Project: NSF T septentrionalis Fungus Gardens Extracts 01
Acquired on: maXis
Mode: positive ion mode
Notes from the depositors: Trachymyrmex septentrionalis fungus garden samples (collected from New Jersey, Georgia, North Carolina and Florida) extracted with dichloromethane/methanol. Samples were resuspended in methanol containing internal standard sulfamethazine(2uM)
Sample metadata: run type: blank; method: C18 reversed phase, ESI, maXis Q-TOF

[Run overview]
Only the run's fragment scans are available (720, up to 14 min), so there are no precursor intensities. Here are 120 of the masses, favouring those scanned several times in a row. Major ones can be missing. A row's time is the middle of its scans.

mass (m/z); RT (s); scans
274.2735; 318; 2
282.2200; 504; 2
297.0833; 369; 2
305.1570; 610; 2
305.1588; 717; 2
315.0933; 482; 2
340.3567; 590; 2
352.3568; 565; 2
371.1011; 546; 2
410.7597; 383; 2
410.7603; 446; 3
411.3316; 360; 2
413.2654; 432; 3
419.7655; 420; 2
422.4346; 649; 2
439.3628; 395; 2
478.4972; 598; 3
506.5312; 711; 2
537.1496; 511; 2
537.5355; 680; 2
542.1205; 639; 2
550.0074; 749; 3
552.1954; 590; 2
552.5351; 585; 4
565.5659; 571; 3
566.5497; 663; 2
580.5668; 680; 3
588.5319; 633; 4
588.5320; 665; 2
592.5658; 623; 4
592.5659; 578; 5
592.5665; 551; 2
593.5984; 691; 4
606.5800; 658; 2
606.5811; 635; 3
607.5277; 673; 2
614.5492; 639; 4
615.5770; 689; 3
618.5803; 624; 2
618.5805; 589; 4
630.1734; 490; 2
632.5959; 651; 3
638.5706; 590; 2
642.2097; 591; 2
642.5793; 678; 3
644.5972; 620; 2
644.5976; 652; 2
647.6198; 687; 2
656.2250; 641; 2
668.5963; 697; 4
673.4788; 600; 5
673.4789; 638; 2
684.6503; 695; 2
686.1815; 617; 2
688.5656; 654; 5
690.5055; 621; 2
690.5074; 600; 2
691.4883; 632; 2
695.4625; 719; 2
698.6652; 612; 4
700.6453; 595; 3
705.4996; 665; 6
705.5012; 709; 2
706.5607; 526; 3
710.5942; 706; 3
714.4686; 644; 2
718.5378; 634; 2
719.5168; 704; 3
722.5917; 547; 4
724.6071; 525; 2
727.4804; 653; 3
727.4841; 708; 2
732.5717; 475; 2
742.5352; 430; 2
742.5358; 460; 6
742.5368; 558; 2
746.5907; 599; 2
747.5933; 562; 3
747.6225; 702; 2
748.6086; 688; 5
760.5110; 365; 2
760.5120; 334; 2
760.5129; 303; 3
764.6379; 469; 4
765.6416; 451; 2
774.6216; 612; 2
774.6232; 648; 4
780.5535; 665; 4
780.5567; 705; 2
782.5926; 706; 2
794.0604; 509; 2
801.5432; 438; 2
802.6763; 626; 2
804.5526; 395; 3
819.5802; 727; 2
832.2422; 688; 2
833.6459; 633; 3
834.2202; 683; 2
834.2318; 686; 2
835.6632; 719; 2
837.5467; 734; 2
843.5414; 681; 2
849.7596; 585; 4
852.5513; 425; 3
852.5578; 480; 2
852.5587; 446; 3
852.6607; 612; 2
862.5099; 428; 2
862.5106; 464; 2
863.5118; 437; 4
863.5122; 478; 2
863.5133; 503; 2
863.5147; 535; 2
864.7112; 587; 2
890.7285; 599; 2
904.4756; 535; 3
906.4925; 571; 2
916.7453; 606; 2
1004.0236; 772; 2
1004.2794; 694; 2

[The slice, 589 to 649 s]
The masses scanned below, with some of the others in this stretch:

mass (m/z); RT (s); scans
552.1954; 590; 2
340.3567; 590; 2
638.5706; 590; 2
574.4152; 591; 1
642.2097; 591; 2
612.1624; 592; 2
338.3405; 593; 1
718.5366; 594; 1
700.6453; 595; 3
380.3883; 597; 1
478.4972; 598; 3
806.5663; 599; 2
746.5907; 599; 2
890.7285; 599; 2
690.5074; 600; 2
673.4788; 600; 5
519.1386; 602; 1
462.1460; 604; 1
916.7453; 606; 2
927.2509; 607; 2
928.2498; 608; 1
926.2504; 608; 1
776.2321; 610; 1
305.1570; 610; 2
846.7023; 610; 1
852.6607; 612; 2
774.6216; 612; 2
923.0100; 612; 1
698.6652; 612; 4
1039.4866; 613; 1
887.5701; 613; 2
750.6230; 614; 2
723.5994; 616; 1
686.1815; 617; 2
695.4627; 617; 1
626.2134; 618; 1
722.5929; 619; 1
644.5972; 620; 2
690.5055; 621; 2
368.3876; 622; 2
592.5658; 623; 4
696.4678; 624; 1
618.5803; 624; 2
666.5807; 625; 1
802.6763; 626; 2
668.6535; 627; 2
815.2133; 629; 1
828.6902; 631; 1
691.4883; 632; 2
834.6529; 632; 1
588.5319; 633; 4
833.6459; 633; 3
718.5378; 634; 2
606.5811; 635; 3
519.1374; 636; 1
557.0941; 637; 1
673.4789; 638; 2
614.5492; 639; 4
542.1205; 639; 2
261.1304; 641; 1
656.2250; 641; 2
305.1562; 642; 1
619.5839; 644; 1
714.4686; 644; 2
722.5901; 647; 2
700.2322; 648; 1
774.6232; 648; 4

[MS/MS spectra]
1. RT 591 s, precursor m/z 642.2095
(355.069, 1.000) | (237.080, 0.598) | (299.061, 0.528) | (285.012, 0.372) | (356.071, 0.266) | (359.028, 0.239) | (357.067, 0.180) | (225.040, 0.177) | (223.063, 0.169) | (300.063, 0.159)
Likely siloxane background ion. Estimated probability 0.95.

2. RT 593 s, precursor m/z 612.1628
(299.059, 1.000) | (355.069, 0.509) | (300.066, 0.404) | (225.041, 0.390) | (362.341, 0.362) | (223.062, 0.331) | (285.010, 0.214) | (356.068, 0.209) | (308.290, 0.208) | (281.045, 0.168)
Likely siloxane background ion. This scan alone may not settle the call. Estimated probability 0.93.

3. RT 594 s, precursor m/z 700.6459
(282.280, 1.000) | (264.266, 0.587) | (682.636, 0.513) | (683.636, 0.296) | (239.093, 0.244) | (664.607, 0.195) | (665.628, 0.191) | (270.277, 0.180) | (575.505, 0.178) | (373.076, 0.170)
Ion formula C42H86NO6+; adduct and structure open.

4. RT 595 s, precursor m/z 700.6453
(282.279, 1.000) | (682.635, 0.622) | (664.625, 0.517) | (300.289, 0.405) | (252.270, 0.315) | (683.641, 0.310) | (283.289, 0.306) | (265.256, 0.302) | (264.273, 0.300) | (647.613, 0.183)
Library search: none. Candidate ion formulas, none certain: C42H86NO6+, score 0.86. The first would be C42H85NO6 as [M+H]+. Under C42H86NO6+: assigned product ions: 682.635 C42H84NO5+, 664.625 C42H82NO4+, 300.289 C18H38NO2+, 282.279 C18H36NO+. Neutral losses: H2O to 682.635, 2 H2O to 664.625.

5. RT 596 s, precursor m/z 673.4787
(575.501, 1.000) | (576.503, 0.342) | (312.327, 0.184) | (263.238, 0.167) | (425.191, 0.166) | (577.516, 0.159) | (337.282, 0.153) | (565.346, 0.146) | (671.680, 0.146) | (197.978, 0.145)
Ion C37H70O8P+, likely [M+H]+ of C37H69O8P; structure open.

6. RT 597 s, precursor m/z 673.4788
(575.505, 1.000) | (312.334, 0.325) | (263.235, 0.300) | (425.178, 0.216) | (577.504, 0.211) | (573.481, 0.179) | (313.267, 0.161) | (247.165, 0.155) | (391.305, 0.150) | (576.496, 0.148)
Ion C37H70O8P+, likely [M+H]+ of C37H69O8P; structure open.

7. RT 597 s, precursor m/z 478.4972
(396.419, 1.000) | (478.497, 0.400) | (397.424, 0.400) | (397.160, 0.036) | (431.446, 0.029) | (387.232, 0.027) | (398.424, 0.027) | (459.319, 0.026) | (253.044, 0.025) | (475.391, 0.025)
Tentative composition C32H64NO+. Estimated probability 0.75.
Peak assignments: 396.419 = C26H54NO+ (loss of C6H10); 478.497 = precursor
Possible structures for C32H63NO [M+H]+ (probability): CCCCCCCCCCCCCCCCCCCCCCCCCC(=O)NC1CCCCC1 (in silico): 10%; something else: 90%

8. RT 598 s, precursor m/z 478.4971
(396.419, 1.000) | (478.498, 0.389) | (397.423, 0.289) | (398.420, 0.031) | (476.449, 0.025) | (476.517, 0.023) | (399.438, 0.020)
Ion C32H64NO+, likely [M+H]+ of C32H63NO; structure open. Estimated probability 0.70. Likely class: Fatty Acyls.
Peak assignments: 396.419 = C26H54NO+ (loss of C6H10); 478.498 = precursor
Possible structures for C32H63NO [M+H]+ (probability): CCCCCCCCCCCCCCCCCCCCCCCCCC(=O)NC1CCCCC1 (in silico): 10%; something else: 90%

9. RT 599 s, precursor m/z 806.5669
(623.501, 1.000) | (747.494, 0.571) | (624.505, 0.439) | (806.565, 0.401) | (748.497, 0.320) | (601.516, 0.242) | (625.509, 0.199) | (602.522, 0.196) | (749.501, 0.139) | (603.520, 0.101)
Tentative composition C44H82NNaO8P+. Estimated probability 0.74. Likely class: Glycerophospholipids.
Peak assignments: 747.494 = C41H73NaO8P+ (loss of C3H9N); 748.497 = C41H74NaO8P+•; 806.565 = precursor

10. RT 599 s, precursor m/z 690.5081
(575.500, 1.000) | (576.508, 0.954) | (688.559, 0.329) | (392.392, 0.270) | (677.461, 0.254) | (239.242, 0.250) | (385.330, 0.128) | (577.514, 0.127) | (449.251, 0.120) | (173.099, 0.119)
Comes out with scan 5, and the two masses fit one molecule, C37H69O8P, as [M+H]+ there and [M+NH4]+ here. The ion is then C37H73NO8P+.

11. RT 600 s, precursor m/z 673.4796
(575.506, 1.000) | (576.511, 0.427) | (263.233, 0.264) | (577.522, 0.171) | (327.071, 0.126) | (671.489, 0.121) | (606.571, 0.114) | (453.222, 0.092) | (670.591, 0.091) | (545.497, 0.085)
Ion formula C37H70O8P+; adduct and structure open.

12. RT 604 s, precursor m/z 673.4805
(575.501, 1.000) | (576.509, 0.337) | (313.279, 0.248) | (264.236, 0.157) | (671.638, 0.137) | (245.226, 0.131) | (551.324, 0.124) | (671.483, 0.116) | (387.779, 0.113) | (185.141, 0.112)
Ion C37H70O8P+, likely [M+H]+ of C37H69O8P; structure open. Estimated probability 0.83. Likely class: Glycerophospholipids.
Peak assignments: 245.226 = C18H29+; 575.501 = C37H67O4+ (loss of H3PO4); 576.509 = C37H68O4+•

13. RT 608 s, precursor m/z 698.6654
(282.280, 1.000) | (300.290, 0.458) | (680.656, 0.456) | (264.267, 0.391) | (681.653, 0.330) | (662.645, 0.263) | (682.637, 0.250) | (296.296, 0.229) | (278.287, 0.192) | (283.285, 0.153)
Ion C43H88NO5+, likely [M+H]+ of C43H87NO5; structure open. Estimated probability 0.95.
Peak assignments: 264.267 = C18H34N+; 282.280 = C18H36NO+; 300.290 = C18H38NO2+; 662.645 = C43H84NO3+ (loss of 2 H2O); 680.656 = C43H86NO4+ (loss of H2O)

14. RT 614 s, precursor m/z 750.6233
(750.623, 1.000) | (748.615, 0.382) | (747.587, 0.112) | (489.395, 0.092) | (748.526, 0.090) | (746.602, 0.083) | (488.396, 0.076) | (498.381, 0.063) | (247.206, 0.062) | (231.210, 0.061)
Tentative composition C45H84NO7+.

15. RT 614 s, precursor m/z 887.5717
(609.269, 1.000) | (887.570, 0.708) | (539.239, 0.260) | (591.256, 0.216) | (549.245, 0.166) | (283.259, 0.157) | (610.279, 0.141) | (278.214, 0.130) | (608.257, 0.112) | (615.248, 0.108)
Tentative composition C55H75N4O6+. Estimated probability 0.79. Likely class: Tetrapyrroles and derivatives. This scan alone may not settle the call.
Peak assignments: 539.239 = C32H33N3O5+•; 609.269 = C35H37N4O6+; 610.279 = C35H38N4O6+•; 887.570 = precursor
Possible structures for C55H74N4O6 [M+H]+ (probability): Bacteriochlorophyll B, CC=C1c2cc3[nH]c4c(c3C)C(=O)C(C(=O)OC)c4c3nc(cc4[nH]c(cc(n2)C1C)c(C(C)=O)c4C)C(C)C3CCC(=O)OCC=C(C)CCCC(C)CCCC(C)CCCC(C)C: 13%; C=Cc1c(C)c2cc3nc(c4c5[nH]c(cc6nc(cc1[nH]2)C(CO)=C6CC)c(C)c5C(O)=C4C(=O)OC)C(CCC(=O)OCC=C(C)CCCC(C)CCCC(C)CCCC(C)C)C3C: 3%; C=Cc1c2[nH]c(c1C)C=C1NC(=C3c4[nH]c(c(C)c4C(=O)C3C(=O)OC)C=c3[nH]c(c(C=O)c3CC)=C2)C(CCC(=O)OCC=C(C)CCCC(C)CCCC(C)CCCC(C)C)C1C: 3%; C=Cc1c(=CO)c2cc3nc(c4c5nc(cc6[nH]c(cc1[nH]2)c(C)c6CC)=C(C)C5=C(O)C4C(=O)OC)C(CCC(=O)OCC=C(C)CCCC(C)CCCC(C)CCCC(C)C)C3C: 3%; something else: 78%

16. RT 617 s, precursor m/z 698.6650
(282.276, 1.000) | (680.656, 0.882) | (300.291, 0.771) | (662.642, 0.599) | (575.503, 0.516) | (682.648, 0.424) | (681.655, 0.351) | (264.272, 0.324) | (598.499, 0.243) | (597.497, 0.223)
Ion formula C43H88NO5+; adduct and structure open. Much of the strong signal is not assigned to this ion.

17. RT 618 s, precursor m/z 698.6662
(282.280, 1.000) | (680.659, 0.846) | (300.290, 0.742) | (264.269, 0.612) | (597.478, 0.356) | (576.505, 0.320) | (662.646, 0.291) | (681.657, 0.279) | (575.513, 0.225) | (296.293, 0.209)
Tentative composition C43H88NO5+.

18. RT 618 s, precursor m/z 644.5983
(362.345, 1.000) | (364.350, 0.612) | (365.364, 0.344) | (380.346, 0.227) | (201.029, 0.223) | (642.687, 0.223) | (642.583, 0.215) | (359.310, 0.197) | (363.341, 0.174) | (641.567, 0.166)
Tentative composition C42H78NO3+. This scan alone may not settle the call. Much of the strong signal is not assigned to this ion.

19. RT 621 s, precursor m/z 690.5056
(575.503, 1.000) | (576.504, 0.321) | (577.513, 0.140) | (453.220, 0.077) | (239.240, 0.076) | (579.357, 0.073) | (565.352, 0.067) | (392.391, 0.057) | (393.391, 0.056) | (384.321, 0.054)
Ion formula C37H73NO8P+; adduct and structure open. Estimated probability 0.97.

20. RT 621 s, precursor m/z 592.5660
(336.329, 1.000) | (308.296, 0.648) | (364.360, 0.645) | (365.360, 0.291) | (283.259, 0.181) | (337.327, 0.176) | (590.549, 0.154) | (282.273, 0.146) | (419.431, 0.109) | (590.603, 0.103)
Tentative composition C38H74NO3+.

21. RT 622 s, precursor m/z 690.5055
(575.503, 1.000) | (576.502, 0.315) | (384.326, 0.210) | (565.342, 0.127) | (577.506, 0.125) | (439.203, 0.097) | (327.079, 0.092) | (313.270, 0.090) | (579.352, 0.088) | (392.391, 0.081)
Ion formula C37H73NO8P+; adduct and structure open. Estimated probability 0.95.

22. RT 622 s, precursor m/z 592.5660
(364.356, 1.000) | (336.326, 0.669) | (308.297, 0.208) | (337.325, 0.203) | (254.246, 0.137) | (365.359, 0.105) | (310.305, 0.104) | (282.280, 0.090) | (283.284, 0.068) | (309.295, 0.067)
Tentative composition C38H74NO3+. This scan alone may not settle the call. Estimated probability 0.78.
Peak assignments: 282.280 = C18H36NO+; 336.326 = C22H42NO+; 364.356 = C24H46NO+

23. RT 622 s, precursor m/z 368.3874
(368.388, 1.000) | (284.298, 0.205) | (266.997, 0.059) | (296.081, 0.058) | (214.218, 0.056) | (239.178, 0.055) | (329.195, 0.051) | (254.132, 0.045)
Tentative composition C24H50NO+. This scan alone may not settle the call.

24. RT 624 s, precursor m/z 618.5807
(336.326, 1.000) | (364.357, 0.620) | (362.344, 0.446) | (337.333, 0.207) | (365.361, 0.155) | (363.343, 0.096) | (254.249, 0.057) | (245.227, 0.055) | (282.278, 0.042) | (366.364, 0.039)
Tentative composition C40H76NO3+. Estimated probability 0.81.
Peak assignments: 245.227 = C18H29+; 282.278 = C18H36NO+; 336.326 = C22H42NO+; 364.357 = C24H46NO+

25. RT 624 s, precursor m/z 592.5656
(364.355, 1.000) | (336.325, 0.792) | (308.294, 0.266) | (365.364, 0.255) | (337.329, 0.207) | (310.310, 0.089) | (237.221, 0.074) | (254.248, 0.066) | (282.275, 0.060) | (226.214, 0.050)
Ion C38H74NO3+, likely [M+H]+ of C38H73NO3; structure open. Estimated probability 0.72.
Peak assignments: 237.221 = C16H29O+; 254.248 = C16H32NO+; 308.294 = C20H38NO+; 310.310 = C20H40NO+; 336.325 = C22H42NO+

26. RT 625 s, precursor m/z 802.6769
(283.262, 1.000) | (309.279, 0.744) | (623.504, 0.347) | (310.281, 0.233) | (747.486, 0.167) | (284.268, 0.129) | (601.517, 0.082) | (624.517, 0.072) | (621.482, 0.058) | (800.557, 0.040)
Tentative composition C46H92NO9+. Estimated probability 0.71.
Peak assignments: 283.262 = C18H35O2+; 309.279 = C20H37O2+
Possible structures for C46H88O9 [M+NH4]+ (probability): CCCCCCCCC=CCCCCCCCC(=O)OCCOCCOCCOCCOCCOCCOC(=O)CCCCCCCCCCCCCCC (in silico): 19%; something else: 81%

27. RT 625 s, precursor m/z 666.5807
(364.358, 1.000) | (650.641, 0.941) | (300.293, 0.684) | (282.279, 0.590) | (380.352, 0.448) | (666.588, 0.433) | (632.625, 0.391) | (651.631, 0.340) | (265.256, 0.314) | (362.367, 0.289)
Tentative composition C44H76NO3+. Much of the strong signal is not assigned to this ion.

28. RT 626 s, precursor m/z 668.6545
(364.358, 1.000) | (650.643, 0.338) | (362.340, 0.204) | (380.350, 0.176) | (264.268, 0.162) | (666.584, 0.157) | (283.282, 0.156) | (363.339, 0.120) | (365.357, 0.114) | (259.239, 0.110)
A weak lead: Cer 42:0;O3, C42H85NO4, [M+H]+. Estimated probability 0.57.
Peak assignments: 264.268 = C18H34N+; 362.340 = C24H44NO+; 364.358 = C24H46NO+; 650.643 = C42H84NO3+ (loss of H2O)

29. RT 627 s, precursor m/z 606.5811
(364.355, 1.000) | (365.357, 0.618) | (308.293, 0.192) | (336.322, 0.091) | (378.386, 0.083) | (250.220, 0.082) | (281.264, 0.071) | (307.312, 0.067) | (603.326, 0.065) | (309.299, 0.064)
Tentative composition C39H76NO3+. Estimated probability 0.78.
Peak assignments: 308.293 = C20H38NO+; 364.355 = C24H46NO+

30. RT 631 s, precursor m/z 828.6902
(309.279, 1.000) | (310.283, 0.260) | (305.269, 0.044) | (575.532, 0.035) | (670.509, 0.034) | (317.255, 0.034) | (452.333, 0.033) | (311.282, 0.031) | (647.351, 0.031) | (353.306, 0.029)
[M+NH4]+ of C48H90O9; a weak lead is CCCCCCCCC=CCCCCCCCC(=O)OCCOCCOCCOCCOCCOCCOC(=O)CCCCCCCC=CCCCCCCCC or something close to it. Estimated probability 0.60.
Peak assignments: 305.269 = C17H37O4+; 309.279 = C20H37O2+

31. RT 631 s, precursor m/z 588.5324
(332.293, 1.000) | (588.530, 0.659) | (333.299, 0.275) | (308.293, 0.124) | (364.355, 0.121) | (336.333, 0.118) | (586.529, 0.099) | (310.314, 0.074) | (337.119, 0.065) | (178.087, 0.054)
Ion C36H71NNaO3+, likely [M+Na]+ of C36H71NO3; structure open. This ion alone may not settle the call. Estimated probability 0.90.
Peak assignments: 308.293 = C18H39NNaO+; 332.293 = C20H39NNaO+; 588.530 = precursor

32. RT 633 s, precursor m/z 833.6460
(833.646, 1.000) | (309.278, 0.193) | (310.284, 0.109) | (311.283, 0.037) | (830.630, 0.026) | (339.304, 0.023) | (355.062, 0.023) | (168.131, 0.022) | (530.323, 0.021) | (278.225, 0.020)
Elutes with scan 30, and together they fit one molecule, C48H90O9, as [M+NH4]+ there and [M+Na]+ here. That would make the ion C48H90NaO9+.

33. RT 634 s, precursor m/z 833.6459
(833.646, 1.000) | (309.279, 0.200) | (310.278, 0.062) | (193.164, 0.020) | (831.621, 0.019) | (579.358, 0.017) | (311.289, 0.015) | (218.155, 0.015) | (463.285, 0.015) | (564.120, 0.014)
Comes out with scan 30, and the two masses fit one molecule, C48H90O9, as [M+NH4]+ there and [M+Na]+ here. [M+Na]+ of C48H90O9; a weak lead is CCCCCCCCC=CCCCCCCCC(=O)OCCOCCOCCOCCOCCOCCOC(=O)CCCCCCCC=CCCCCCCCC or something close to it. This ion alone may not settle the call. Estimated probability 0.58.
Peak assignments: 309.279 = C20H37O2+; 463.285 = C21H44NaO9+; 833.646 = precursor

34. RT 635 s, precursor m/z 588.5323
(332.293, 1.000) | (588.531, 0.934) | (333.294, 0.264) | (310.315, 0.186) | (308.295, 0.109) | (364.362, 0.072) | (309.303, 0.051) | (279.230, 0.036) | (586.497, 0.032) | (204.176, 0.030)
Tentative composition C36H71NNaO3+. Estimated probability 0.61.
Peak assignments: 308.295 = C20H38NO+; 332.293 = C20H39NNaO+; 588.531 = precursor

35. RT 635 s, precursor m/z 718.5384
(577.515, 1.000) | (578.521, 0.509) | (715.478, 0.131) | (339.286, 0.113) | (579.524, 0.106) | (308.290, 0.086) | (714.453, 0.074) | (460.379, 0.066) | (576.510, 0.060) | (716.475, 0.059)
phosphatidylethanolamine; PE 34:1; C39H76NO8P; [M+H]+.
Peak assignments: 576.510 = C33H71NO4P+

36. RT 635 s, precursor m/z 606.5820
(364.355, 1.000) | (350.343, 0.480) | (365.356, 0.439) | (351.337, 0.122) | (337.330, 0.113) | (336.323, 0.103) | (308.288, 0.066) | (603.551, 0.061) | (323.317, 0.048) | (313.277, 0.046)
Tentative composition C39H76NO3+. This scan alone may not settle the call.

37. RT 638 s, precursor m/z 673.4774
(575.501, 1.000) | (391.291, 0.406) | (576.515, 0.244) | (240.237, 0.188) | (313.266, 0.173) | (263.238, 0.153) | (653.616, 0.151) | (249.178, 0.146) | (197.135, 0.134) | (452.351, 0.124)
Tentative composition C37H70O8P+.

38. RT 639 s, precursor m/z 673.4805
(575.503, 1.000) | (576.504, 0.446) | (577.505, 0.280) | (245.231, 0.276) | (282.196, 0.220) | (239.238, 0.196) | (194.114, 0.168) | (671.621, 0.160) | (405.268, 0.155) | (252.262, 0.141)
Ion C37H70O8P+, likely [M+H]+ of C37H69O8P; structure open.

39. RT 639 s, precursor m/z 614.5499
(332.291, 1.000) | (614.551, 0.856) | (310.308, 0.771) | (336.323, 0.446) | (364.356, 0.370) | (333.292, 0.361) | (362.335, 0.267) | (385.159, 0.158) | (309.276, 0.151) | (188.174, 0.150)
Tentative composition C40H72NO3+. This scan alone may not settle the call.

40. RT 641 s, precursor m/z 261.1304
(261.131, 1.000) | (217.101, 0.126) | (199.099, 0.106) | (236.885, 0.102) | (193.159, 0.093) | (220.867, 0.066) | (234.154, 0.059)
Tentative composition C10H22NaO6+.

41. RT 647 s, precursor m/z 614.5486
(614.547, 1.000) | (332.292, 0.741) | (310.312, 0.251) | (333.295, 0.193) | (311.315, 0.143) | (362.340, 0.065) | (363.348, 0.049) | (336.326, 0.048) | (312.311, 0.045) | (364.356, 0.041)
Tentative composition C38H73NNaO3+. This ion alone may not settle the call. Estimated probability 0.73.
Peak assignments: 332.292 = C20H39NNaO+; 336.326 = C22H42NO+; 614.547 = precursor

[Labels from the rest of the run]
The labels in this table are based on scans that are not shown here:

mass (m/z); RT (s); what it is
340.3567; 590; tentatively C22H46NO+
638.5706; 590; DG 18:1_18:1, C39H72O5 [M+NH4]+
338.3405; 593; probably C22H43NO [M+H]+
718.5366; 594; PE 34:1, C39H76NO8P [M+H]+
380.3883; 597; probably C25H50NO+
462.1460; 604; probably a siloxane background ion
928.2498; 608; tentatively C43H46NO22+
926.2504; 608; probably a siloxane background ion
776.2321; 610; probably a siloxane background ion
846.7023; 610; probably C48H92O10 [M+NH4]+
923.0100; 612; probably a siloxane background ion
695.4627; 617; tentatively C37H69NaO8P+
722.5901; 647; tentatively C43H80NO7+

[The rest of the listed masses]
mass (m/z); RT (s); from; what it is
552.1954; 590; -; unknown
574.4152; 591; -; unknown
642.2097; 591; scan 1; probably a siloxane background ion
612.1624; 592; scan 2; probably a siloxane background ion
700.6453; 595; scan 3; probably C42H86NO6+
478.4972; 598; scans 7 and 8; probably C32H63NO [M+H]+
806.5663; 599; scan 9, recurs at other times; tentatively C44H82NNaO8P+ (perhaps background, or a peak's tail)
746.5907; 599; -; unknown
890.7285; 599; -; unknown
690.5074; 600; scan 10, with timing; probably [M+NH4]+ of the molecule that gives 673.4788 (C37H69O8P)
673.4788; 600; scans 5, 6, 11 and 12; probably C37H69O8P [M+H]+
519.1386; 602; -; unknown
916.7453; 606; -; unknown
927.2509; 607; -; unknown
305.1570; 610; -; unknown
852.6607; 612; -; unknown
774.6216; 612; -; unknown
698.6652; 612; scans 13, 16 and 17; probably C43H87NO5 [M+H]+
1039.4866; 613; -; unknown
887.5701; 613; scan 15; tentatively C55H75N4O6+
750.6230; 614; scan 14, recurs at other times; tentatively C45H84NO7+ (perhaps background, or a peak's tail)
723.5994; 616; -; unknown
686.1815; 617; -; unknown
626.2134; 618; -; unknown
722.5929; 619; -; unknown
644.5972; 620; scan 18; tentatively C42H78NO3+ (the spectrum may be mixed)
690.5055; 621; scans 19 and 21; C37H73NO8P+
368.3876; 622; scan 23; tentatively C24H50NO+
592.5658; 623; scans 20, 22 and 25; probably C38H73NO3 [M+H]+
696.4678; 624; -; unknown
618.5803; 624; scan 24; tentatively C40H76NO3+
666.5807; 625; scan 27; tentatively C44H76NO3+ (the spectrum may be mixed)
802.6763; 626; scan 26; tentatively C46H92NO9+
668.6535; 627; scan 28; tentatively Cer 42:0;O3, C42H85NO4 [M+H]+
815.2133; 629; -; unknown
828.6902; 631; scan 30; tentatively CCCCCCCCC=CCCCCCCCC(=O)OCCOCCOCCOCCOCCOCCOC(=O)CCCCCCCC=CCCCCCCCC or an isomer, C48H90O9 [M+NH4]+, usually a lab contaminant
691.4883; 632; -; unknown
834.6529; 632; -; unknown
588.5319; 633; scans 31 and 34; probably C36H71NO3 [M+Na]+
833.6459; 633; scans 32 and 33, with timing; probably [M+Na]+ of the molecule that gives 828.6902 (C48H90O9), usually a lab contaminant
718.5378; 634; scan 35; PE 34:1, C39H76NO8P [M+H]+
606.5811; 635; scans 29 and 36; tentatively C39H76NO3+
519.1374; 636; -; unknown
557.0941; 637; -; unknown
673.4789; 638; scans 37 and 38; probably C37H69O8P [M+H]+
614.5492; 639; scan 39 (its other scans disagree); tentatively C40H72NO3+
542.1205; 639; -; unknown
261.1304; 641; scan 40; tentatively C10H22NaO6+
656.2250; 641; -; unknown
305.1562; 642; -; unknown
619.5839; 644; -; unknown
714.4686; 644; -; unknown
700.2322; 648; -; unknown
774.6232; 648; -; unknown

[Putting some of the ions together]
- At 600 s, 2 masses probably come from one molecule, C37H69O8P: 673.4788 [M+H]+ and 690.5074 [M+NH4]+.
- At 631 s, 2 masses probably come from one molecule, tentatively CCCCCCCCC=CCCCCCCCC(=O)OCCOCCOCCOCCOCCOCCOC(=O)CCCCCCCC=CCCCCCCCC or an isomer (C48H90O9), usually a lab contaminant: 828.6902 [M+NH4]+ and 833.6459 [M+Na]+.